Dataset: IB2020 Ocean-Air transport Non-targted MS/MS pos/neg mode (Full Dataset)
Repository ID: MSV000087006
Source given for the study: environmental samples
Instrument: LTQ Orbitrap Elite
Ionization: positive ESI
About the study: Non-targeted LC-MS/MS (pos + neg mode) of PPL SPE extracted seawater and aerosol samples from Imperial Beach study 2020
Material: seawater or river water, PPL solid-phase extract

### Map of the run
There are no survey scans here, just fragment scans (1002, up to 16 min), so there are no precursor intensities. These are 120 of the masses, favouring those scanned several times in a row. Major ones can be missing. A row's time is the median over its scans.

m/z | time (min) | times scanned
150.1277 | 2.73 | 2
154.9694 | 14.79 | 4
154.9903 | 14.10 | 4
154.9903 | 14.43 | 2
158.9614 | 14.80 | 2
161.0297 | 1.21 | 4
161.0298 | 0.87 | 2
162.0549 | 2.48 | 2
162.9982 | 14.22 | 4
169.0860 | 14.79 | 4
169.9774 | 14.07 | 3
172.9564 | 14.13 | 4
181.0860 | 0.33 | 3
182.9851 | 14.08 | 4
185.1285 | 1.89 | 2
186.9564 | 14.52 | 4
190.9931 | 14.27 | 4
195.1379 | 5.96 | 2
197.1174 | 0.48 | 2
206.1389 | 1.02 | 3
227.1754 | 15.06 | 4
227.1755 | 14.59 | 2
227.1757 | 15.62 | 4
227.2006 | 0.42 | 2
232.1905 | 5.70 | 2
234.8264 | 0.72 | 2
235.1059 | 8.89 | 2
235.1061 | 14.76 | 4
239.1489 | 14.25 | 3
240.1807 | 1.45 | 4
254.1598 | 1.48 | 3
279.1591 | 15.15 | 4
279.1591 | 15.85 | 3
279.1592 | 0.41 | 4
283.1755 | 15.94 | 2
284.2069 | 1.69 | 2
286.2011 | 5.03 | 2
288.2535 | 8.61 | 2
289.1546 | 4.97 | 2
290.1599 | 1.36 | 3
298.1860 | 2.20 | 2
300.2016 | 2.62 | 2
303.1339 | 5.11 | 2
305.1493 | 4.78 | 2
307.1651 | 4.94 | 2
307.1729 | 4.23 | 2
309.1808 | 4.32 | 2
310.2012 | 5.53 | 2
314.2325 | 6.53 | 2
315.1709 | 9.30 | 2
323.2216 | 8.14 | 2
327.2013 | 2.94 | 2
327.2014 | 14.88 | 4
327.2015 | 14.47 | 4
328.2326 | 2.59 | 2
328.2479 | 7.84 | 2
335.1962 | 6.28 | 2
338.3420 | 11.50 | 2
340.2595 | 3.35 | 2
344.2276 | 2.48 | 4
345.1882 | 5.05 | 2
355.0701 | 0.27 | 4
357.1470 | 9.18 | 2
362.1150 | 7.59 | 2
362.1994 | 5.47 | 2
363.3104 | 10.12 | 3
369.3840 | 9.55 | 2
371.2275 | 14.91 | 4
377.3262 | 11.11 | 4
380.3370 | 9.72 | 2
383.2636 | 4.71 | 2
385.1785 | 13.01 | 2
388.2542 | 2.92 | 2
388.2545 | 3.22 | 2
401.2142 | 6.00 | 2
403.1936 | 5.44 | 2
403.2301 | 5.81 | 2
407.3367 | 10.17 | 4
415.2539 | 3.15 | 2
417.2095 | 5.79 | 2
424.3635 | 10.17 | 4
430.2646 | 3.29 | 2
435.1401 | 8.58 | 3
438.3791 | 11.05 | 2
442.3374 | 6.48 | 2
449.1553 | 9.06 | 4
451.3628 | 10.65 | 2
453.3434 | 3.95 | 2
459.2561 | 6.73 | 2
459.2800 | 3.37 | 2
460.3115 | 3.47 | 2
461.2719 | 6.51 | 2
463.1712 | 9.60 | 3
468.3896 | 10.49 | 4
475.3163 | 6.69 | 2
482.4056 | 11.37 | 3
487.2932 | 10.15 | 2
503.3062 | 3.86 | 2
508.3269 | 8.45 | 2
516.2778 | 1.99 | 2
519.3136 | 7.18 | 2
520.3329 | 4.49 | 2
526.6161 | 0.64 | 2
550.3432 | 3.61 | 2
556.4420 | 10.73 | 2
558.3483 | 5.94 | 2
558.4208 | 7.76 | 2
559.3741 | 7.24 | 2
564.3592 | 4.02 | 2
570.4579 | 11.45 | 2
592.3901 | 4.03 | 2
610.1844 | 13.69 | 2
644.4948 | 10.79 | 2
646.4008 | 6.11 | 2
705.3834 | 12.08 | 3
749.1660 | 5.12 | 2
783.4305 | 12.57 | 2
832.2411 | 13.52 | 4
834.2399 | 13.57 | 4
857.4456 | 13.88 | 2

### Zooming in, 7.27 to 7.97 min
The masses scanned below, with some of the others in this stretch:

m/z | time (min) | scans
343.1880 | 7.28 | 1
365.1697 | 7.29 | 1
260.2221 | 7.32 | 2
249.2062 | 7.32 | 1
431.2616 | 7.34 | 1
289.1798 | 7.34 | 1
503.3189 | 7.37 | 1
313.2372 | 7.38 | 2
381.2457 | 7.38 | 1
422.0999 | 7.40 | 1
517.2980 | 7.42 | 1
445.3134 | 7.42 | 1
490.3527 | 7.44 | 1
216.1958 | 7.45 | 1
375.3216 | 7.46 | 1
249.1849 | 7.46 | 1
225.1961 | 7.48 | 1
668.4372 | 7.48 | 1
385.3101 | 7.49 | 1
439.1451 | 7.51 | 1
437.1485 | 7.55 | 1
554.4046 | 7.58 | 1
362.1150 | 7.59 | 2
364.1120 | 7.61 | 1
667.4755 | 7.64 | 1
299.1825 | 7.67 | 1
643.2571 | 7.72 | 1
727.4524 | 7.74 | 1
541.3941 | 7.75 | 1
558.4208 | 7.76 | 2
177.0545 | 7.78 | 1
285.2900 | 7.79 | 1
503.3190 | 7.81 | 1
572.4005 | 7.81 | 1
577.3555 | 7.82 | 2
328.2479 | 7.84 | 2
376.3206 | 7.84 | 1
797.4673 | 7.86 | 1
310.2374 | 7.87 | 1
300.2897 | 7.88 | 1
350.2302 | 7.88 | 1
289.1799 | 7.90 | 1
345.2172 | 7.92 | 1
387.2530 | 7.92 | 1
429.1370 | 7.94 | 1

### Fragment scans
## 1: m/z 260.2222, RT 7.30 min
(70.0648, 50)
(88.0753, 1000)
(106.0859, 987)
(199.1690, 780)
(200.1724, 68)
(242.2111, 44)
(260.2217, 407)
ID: [M+H]+ of C14H29NO3, probably N,N-bis(2-hydroxyethyl)decanamide, CCCCCCCCCC(=O)N(CCO)CCO. Class: Fatty Acyls.
Fragment ions: 260.2217 C14H30NO3+ (precursor); 242.2111 C14H28NO2+ loss of H2O; 199.1690 C12H23O2+ loss of C2H7NO; 106.0859 C4H12NO2+; 88.0753 C4H10NO+; 70.0648 C4H8N+
Ranked candidates for C14H29NO3 [M+H]+: N,N-bis(2-hydroxyethyl)decanamide, CCCCCCCCCC(=O)N(CCO)CCO 0.77; other 0.23

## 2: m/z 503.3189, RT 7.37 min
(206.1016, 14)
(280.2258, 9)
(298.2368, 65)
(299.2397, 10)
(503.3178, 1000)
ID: Tentative composition C24H48NaO9+. This ion alone may not settle the call.

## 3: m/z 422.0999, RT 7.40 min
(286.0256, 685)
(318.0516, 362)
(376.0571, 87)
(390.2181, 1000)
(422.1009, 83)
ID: [M+H]+ of C20H20ClNO7, probably O-Des[2-aminoethyl]-O-carboxymethyl dehydroamlodipine, CCOC(=O)c1c(COCC(=O)O)nc(C)c(C(=O)OC)c1-c1ccccc1Cl. Class: Benzene and substituted derivatives.
Fragment ions: 422.1009 C20H21ClNO7+ (precursor); 376.0571 C18H15ClNO6+ loss of C2H6O; 318.0516 C16H13ClNO4+; 286.0256 C15H9ClNO3+
Ranked candidates for C20H20ClNO7 [M+H]+: O-Des[2-aminoethyl]-O-carboxymethyl dehydroamlodipine, CCOC(=O)c1c(COCC(=O)O)nc(C)c(C(=O)OC)c1-c1ccccc1Cl 0.82; other 0.18

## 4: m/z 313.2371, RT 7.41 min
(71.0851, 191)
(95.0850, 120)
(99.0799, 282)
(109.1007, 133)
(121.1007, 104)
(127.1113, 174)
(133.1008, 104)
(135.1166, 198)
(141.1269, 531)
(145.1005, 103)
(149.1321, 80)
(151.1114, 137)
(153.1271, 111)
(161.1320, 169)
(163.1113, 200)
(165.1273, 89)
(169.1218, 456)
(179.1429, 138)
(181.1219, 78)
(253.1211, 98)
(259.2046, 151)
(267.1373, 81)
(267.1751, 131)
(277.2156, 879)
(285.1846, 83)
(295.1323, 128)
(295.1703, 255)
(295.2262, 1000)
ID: Composition C18H33O4+; not identified further.
Fragment ions: 295.2262 C18H31O3+ loss of H2O; 277.2156 C18H29O2+ loss of 2 H2O; 259.2046 C18H27O+ loss of 3 H2O; 181.1219 C11H17O2+; 179.1429 C12H19O+; 169.1218 C10H17O2+; 165.1273 C11H17O+; 163.1113 C11H15O+; 161.1320 C12H17+; 153.1271 C10H17O+; 151.1114 C10H15O+; 149.1321 C11H17+; 145.1005 C11H13+; 141.1269 C9H17O+; 135.1166 C10H15+; 133.1008 C10H13+; 127.1113 C8H15O+; 121.1007 C9H13+; 109.1007 C8H13+; 99.0799 C6H11O+; 95.0850 C7H11+; 71.0851 C5H11+

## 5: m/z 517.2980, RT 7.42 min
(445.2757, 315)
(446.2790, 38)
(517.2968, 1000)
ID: C24H46NaO10+; most likely C24H46O10 as [M+Na]+. No structure assigned.
Fragment ions: 517.2968 C24H46NaO10+ (precursor); 445.2757 C21H42NaO8+ loss of C3H4O2
Ranked candidates for C24H46O10 [M+Na]+: CCCCCCCCC(=O)OCCOCCOCCOCCOCCOCCOCCC(=O)O 0.10; other 0.90

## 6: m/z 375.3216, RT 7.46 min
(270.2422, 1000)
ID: Composition C20H43N2O4+; not identified further.
Fragment ions: 270.2422 C16H32NO2+

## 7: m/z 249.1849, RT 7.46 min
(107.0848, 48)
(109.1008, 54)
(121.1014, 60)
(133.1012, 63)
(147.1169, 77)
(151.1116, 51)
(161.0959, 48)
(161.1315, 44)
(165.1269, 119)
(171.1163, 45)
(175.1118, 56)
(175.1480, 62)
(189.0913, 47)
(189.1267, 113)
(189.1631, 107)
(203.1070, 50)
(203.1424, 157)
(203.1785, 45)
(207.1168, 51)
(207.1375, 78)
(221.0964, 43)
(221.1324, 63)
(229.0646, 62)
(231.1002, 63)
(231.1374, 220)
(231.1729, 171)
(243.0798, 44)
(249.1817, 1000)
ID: Losses from the precursor: H2O to 231.1729, C3H6 to 207.1375, C2H6O to 203.1424, C2H4O2 to 189.1631. Low-mass fragments fit 165.1269 C11H17O+, 161.1315 C12H17+, 151.1116 C10H15O+, 133.1012 C10H13+, 109.1008 C8H13+, 107.0848 C8H11+.

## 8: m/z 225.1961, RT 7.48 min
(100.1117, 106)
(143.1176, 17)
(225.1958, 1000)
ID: [M+H]+ of C13H24N2O: Dicyclohexylurea, O=C(NC1CCCCC1)NC1CCCCC1. Class: Organic carbonic acids and derivatives.
Fragment ions: 225.1958 C13H25N2O+ (precursor); 143.1176 C7H15N2O+ loss of C6H10; 100.1117 C6H14N+
Ranked candidates for C13H24N2O [M+H]+: Dicyclohexylurea, O=C(NC1CCCCC1)NC1CCCCC1 0.94; other 0.06

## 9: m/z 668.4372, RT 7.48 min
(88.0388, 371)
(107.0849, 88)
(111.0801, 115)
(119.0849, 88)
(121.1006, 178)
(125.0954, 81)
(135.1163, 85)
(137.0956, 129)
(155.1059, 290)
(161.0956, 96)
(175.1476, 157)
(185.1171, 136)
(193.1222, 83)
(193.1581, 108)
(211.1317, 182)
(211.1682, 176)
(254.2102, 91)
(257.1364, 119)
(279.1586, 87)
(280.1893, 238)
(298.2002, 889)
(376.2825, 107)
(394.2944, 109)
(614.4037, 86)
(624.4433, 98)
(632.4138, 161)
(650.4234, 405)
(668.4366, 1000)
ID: Composition C36H62NO10+; not identified further.
Fragment ions: 668.4366 C36H62NO10+ (precursor); 650.4234 C36H60NO9+ loss of H2O; 632.4138 C36H58NO8+ loss of 2 H2O; 624.4433 C35H62NO8+ loss of CO2; 614.4037 C36H56NO7+ loss of 3 H2O; 394.2944 C23H40NO4+; 376.2825 C23H38NO3+; 298.2002 C16H28NO4+; 280.1893 C16H26NO3+; 279.1586 C16H23O4+; 254.2102 C15H28NO2+; 211.1682 C13H23O2+; 211.1317 C12H19O3+; 193.1581 C13H21O+; 193.1222 C12H17O2+; 185.1171 C10H17O3+; 175.1476 C13H19+; 161.0956 C11H13O+; 155.1059 C9H15O2+; 137.0956 C9H13O+; 135.1163 C10H15+; 125.0954 C8H13O+; 121.1006 C9H13+; 119.0849 C9H11+; 111.0801 C7H11O+; 107.0849 C8H11+; 88.0388 C3H6NO2+

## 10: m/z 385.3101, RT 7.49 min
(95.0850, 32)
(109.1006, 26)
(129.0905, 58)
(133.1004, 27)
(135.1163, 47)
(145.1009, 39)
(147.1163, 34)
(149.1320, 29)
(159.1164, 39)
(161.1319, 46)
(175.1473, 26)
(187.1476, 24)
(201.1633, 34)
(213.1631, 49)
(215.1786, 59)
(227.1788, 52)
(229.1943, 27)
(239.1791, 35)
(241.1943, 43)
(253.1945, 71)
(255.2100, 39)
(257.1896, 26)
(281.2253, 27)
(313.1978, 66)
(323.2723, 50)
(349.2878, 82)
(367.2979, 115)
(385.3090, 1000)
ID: Composition C26H41O2+; not identified further. Class: Steroids and steroid derivatives.
Fragment ions: 385.3090 C26H41O2+ (precursor); 367.2979 C26H39O+ loss of H2O; 349.2878 C26H37+ loss of 2 H2O; 323.2723 C24H35+ loss of C2H6O2; 281.2253 C21H29+; 257.1896 C18H25O+; 255.2100 C19H27+; 253.1945 C19H25+; 241.1943 C18H25+; 239.1791 C18H23+; 229.1943 C17H25+; 227.1788 C17H23+; 215.1786 C16H23+; 213.1631 C16H21+; 201.1633 C15H21+; 187.1476 C14H19+; 175.1473 C13H19+; 161.1319 C12H17+; 159.1164 C12H15+; 149.1320 C11H17+; 147.1163 C11H15+; 145.1009 C11H13+; 135.1163 C10H15+; 133.1004 C10H13+; 129.0905 C7H13O2+; 109.1006 C8H13+; 95.0850 C7H11+

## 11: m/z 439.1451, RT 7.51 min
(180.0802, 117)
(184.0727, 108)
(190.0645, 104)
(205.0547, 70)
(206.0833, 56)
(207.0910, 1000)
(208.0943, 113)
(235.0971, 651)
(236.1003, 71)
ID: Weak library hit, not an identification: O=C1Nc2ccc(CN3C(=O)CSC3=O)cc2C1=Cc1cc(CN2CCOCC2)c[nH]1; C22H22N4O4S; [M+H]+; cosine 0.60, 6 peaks.

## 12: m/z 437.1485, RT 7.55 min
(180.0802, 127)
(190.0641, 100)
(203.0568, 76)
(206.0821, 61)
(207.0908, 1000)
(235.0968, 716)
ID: [M+H]+ of C22H21ClN6O2. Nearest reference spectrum Losartan carboxylic acid, CCCCc1nc(Cl)c(C(=O)O)n1Cc1ccc(-c2ccccc2-c2nn[nH]n2)cc1; the fit is partial, so an isomer is as likely. Class: Benzenoids > Benzene and substituted derivatives.
Fragment ions: 235.0968 C14H11N4+; 207.0908 C14H11N2+; 203.0568 C8H12ClN2O2+; 190.0641 C14H8N+; 180.0802 C13H10N+

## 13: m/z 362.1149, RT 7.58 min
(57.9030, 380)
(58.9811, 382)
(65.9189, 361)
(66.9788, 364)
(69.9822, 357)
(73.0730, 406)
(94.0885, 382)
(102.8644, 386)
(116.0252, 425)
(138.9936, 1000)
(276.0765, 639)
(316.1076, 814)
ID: [M+H]+ of C19H20ClNO4, probably bezafibrate, CC(C)(Oc1ccc(CCNC(=O)c2ccc(Cl)cc2)cc1)C(=O)O.

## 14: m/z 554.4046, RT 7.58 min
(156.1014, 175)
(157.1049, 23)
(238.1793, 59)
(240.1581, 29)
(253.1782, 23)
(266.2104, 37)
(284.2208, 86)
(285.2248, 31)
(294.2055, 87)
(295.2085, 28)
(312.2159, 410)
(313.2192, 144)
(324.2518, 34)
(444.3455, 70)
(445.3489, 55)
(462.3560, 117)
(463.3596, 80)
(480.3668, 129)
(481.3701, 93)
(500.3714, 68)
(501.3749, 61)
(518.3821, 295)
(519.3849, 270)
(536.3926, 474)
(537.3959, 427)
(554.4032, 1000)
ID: Tentative composition C31H56NO7+.
Fragment ions: 554.4032 C31H56NO7+ (precursor); 536.3926 C31H54NO6+ loss of H2O; 518.3821 C31H52NO5+ loss of 2 H2O; 500.3714 C31H50NO4+ loss of 3 H2O; 480.3668 C28H50NO5+ loss of C3H6O2; 462.3560 C28H48NO4+ loss of C3H8O3; 444.3455 C28H46NO3+; 324.2518 C19H34NO3+; 312.2159 C17H30NO4+; 294.2055 C17H28NO3+; 284.2208 C16H30NO3+; 266.2104 C16H28NO2+; 253.1782 C15H25O3+; 240.1581 C13H22NO3+; 238.1793 C14H24NO2+; 156.1014 C8H14NO2+

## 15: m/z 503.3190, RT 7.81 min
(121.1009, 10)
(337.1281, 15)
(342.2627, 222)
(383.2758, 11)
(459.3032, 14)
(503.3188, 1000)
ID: No annotation.

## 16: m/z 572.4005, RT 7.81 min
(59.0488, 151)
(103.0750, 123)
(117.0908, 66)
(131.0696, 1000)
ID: C27H58NO11+; most likely C27H54O11 as [M+NH4]+. No structure assigned.
Fragment ions: 131.0696 C6H11O3+; 117.0908 C6H13O2+; 103.0750 C5H11O2+; 59.0488 C3H7O+
Ranked candidates for C27H54O11 [M+NH4]+: CC(O)COC(C)COC(C)COC(C)COC(C)COC(C)COC(C)COC(C)COC(C)C(=O)O (in silico) 0.10; CC(O)COC(C)COC(C)COC(C)C(=O)OC(C)COC(C)COC(C)COC(C)COC(C)CO 0.08; CC(O)COC(C)COC(C)COC(C)COC(C)COC(C)COC(C)COC(C)COCCC(=O)O 0.07; other 0.75

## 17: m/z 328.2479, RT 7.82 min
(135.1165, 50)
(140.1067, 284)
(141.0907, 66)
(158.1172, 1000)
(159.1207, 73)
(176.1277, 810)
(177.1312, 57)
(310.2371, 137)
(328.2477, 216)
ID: Level 2: C18H33NO4 | [M+H]+ | C1CCCCC(=O)NC(CC(C)C)C(O)CC(=O)OC(C)CC1 A positional isomer or stereoisomer could give the same spectrum.
Fragment ions: 328.2477 C18H34NO4+ (precursor); 310.2371 C18H32NO3+ loss of H2O; 176.1277 C8H18NO3+; 158.1172 C8H16NO2+; 140.1067 C8H14NO+; 135.1165 C10H15+

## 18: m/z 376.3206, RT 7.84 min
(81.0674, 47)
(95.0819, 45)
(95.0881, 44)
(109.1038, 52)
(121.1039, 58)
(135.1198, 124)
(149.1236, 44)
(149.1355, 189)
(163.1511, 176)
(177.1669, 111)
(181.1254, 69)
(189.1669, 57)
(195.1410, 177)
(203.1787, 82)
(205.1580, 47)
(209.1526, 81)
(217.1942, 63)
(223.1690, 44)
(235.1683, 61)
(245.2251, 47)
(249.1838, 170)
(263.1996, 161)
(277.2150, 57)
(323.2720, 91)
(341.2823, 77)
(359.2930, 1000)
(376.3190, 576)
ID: Composition C24H42NO2+; not identified further. Class: Steroids and steroid derivatives.
Fragment ions: 376.3190 C24H42NO2+ (precursor); 359.2930 C24H39O2+ loss of NH3; 341.2823 C24H37O+ loss of H2O + NH3; 323.2720 C24H35+ loss of 2 H2O + NH3; 277.2150 C18H29O2+ loss of C6H13N; 263.1996 C17H27O2+; 249.1838 C16H25O2+; 245.2251 C18H29+; 235.1683 C15H23O2+; 223.1690 C14H23O2+; 217.1942 C16H25+; 209.1526 C13H21O2+; 205.1580 C14H21O+; 203.1787 C15H23+

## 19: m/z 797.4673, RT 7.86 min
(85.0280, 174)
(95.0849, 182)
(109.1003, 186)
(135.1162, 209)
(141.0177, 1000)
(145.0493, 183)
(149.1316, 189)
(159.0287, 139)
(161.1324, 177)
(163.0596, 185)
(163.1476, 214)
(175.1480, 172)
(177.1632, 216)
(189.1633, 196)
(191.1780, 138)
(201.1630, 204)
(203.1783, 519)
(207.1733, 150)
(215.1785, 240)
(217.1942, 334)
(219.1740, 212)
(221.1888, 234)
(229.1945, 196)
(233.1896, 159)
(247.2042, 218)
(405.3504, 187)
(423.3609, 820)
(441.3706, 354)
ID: [M+H]+ of C42H68O14; a weak lead is Soyasaponin III, CC1(C)CC(O)C2(C)CCC3(C)C(=CCC4C5(C)CCC(OC6OC(C(=O)O)C(O)C(O)C6OC6OC(CO)C(O)C(O)C6O)C(C)(CO)C5CCC43C)C2C1 or something close to it.
Fragment ions: 441.3706 C30H49O2+; 423.3609 C30H47O+; 405.3504 C30H45+; 247.2042 C17H27O+; 233.1896 C16H25O+; 229.1945 C17H25+; 221.1888 C15H25O+; 219.1740 C15H23O+; 217.1942 C16H25+; 215.1785 C16H23+; 207.1733 C14H23O+; 203.1783 C15H23+; 201.1630 C15H21+; 191.1780 C14H23+; 189.1633 C14H21+; 177.1632 C13H21+; 175.1480 C13H19+; 163.1476 C12H19+; 163.0596 C6H11O5+; 161.1324 C12H17+; 159.0287 C6H7O5+; 149.1316 C11H17+; 145.0493 C6H9O4+; 141.0177 C6H5O4+; 135.1162 C10H15+; 109.1003 C8H13+; 95.0849 C7H11+; 85.0280 C4H5O2+
Ranked candidates for C42H68O14 [M+H]+: Soyasaponin III, CC1(C)CC(O)C2(C)CCC3(C)C(=CCC4C5(C)CCC(OC6OC(C(=O)O)C(O)C(O)C6OC6OC(CO)C(O)C(O)C6O)C(C)(CO)C5CCC43C)C2C1 0.29; other 0.71

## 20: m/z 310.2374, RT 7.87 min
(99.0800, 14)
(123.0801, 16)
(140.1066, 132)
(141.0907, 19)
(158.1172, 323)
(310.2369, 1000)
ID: Comes out with scan 17, and the two masses fit one molecule, C18H33NO4, as [M+H]+ there and [M+H-H2O]+ here. That would make the ion C18H32NO3+.
Fragment ions: 310.2369 C18H32NO3+ (precursor); 158.1172 C8H16NO2+; 141.0907 C8H13O2+; 140.1066 C8H14NO+; 123.0801 C8H11O+; 99.0800 C6H11O+

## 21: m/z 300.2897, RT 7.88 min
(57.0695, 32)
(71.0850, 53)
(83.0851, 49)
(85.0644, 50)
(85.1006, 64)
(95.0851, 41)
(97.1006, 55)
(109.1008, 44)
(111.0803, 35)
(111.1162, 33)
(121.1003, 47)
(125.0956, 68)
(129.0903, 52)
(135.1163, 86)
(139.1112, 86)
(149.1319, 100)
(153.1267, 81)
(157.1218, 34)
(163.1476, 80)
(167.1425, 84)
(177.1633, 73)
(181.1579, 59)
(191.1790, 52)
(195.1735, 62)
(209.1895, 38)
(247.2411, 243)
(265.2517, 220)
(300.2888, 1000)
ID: Composition C18H38NO2+; not identified further. Class: Fatty Acyls.
Fragment ions: 300.2888 C18H38NO2+ (precursor); 265.2517 C18H33O+ loss of H2O + NH3; 247.2411 C18H31+ loss of 2 H2O + NH3; 163.1476 C12H19+; 157.1218 C9H17O2+; 153.1267 C10H17O+; 149.1319 C11H17+; 139.1112 C9H15O+; 135.1163 C10H15+; 129.0903 C7H13O2+; 125.0956 C8H13O+; 121.1003 C9H13+; 111.1162 C8H15+; 111.0803 C7H11O+; 109.1008 C8H13+; 97.1006 C7H13+; 95.0851 C7H11+; 85.1006 C6H13+; 85.0644 C5H9O+; 83.0851 C6H11+; 71.0850 C5H11+; 57.0695 C4H9+

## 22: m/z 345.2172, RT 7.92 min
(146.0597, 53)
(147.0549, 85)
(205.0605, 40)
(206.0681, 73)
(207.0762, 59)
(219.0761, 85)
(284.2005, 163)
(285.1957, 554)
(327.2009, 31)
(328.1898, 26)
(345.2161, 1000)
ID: C20H29N2O3+; most likely C20H28N2O3 as [M+H]+. No structure assigned.
Fragment ions: 345.2161 C20H29N2O3+ (precursor); 328.1898 C20H26NO3+ loss of NH3; 285.1957 C18H25N2O+ loss of C2H4O2; 284.2005 C19H26NO+ loss of CH3NO2; 219.0761 C11H11N2O3+; 207.0762 C10H11N2O3+; 206.0681 C10H10N2O3+•; 205.0605 C10H9N2O3+; 147.0549 C8H7N2O+; 146.0597 C9H8NO+

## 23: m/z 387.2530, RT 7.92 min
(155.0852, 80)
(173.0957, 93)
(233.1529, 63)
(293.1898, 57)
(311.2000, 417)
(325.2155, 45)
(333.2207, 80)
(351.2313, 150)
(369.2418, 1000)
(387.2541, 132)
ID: C24H35O4+; most likely C24H34O4 as [M+H]+. No structure assigned. Class: Steroids and steroid derivatives.
Fragment ions: 387.2541 C24H35O4+ (precursor); 369.2418 C24H33O3+ loss of H2O; 351.2313 C24H31O2+ loss of 2 H2O; 333.2207 C24H29O+ loss of 3 H2O; 325.2155 C22H29O2+ loss of C2H6O2; 311.2000 C21H27O2+ loss of C3H8O2; 293.1898 C21H25O+; 233.1529 C15H21O2+; 173.0957 C12H13O+; 155.0852 C12H11+
Ranked candidates for C24H34O4 [M+H]+: 12alpha-hydroxy-3-oxochola-4,6-dien-24-oate, CC(CCC(=O)O)C1CCC2C3C=CC4=CC(=O)CCC4(C)C3CC(O)C12C 0.37; other 0.63

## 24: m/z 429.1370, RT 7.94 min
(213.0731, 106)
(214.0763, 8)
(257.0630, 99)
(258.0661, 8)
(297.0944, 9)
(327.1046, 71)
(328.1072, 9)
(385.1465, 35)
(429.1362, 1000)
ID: C17H26NaO11+; most likely C17H26O11 as [M+Na]+. No structure assigned.
Fragment ions: 429.1362 C17H26NaO11+ (precursor); 385.1465 C16H26NaO9+ loss of CO2; 327.1046 C13H20NaO8+; 297.0944 C12H18NaO7+; 257.0630 C9H14NaO7+; 213.0731 C8H14NaO5+

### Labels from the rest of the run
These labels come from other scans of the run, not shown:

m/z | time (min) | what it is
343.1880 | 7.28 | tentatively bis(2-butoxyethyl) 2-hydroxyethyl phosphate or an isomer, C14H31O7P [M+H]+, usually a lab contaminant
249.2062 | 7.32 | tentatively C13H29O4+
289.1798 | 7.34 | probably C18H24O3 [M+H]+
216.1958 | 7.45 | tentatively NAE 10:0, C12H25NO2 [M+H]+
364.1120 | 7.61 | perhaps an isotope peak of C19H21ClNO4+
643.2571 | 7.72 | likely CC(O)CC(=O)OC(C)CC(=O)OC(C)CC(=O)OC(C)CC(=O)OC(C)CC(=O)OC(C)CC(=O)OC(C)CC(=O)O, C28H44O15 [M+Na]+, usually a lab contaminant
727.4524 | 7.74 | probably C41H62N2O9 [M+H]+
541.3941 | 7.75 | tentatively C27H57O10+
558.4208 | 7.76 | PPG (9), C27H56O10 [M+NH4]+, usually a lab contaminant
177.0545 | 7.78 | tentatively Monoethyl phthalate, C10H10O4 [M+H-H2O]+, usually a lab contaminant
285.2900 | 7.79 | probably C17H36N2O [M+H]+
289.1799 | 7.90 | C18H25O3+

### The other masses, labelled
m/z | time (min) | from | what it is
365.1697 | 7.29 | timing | probably [M+Na]+ of the molecule that gives 343.1880 (tentatively bis(2-butoxyethyl) 2-hydroxyethyl phosphate or an isomer), usually a lab contaminant
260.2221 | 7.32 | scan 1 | likely N,N-bis(2-hydroxyethyl)decanamide, C14H29NO3 [M+H]+, usually a lab contaminant
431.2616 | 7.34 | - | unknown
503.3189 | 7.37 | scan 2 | tentatively C24H48NaO9+
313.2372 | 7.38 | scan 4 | C18H33O4+
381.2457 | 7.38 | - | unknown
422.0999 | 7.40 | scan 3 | likely O-Des[2-aminoethyl]-O-carboxymethyl dehydroamlodipine, C20H20ClNO7 [M+H]+
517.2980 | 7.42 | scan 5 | probably C24H46O10 [M+Na]+
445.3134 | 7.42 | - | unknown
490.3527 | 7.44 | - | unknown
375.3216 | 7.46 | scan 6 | C20H43N2O4+
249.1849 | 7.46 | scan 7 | unknown
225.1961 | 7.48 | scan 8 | Dicyclohexylurea, C13H24N2O [M+H]+, usually a lab contaminant
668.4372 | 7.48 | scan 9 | C36H62NO10+
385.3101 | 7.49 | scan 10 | C26H41O2+
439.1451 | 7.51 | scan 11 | unknown
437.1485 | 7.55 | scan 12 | tentatively Losartan carboxylic acid or an isomer, C22H21ClN6O2 [M+H]+
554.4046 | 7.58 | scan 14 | tentatively C31H56NO7+
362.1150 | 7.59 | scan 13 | likely bezafibrate, C19H20ClNO4 [M+H]+
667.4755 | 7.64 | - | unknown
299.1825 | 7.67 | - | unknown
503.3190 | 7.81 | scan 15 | unknown
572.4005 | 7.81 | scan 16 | probably C27H54O11 [M+NH4]+
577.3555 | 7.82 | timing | probably [M+Na]+ of the molecule that gives 572.4005 (C27H54O11)
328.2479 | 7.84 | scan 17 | putatively CC(C)CC1NC(=O)CCCCCCCC(C)OC(=O)CC1O, C18H33NO4 [M+H]+
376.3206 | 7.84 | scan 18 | C24H42NO2+
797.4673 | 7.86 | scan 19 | tentatively Soyasaponin III or an isomer, C42H68O14 [M+H]+
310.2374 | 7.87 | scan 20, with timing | probably [M+H-H2O]+ of the molecule that gives 328.2479 (putatively CC(C)CC1NC(=O)CCCCCCCC(C)OC(=O)CC1O)
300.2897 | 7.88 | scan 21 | C18H38NO2+
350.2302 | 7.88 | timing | probably [M+Na]+ of the molecule that gives 328.2479 (putatively CC(C)CC1NC(=O)CCCCCCCC(C)OC(=O)CC1O)
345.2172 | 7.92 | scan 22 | probably C20H28N2O3 [M+H]+
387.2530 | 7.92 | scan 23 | probably C24H34O4 [M+H]+
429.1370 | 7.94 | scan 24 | probably C17H26O11 [M+Na]+

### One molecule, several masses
- At 7.28 min, 2 masses probably come from one molecule, tentatively bis(2-butoxyethyl) 2-hydroxyethyl phosphate or an isomer (C14H31O7P), usually a lab contaminant: 343.1880 [M+H]+ and 365.1697 [M+Na]+.
- At 7.81 min, 2 masses probably come from one molecule, C27H54O11: 572.4005 [M+NH4]+ and 577.3555 [M+Na]+.
- At 7.84 min, 3 masses probably come from one molecule, putatively CC(C)CC1NC(=O)CCCCCCCC(C)OC(=O)CC1O (C18H33NO4): 328.2479 [M+H]+, 350.2302 [M+Na]+ and 310.2374 [M+H-H2O]+.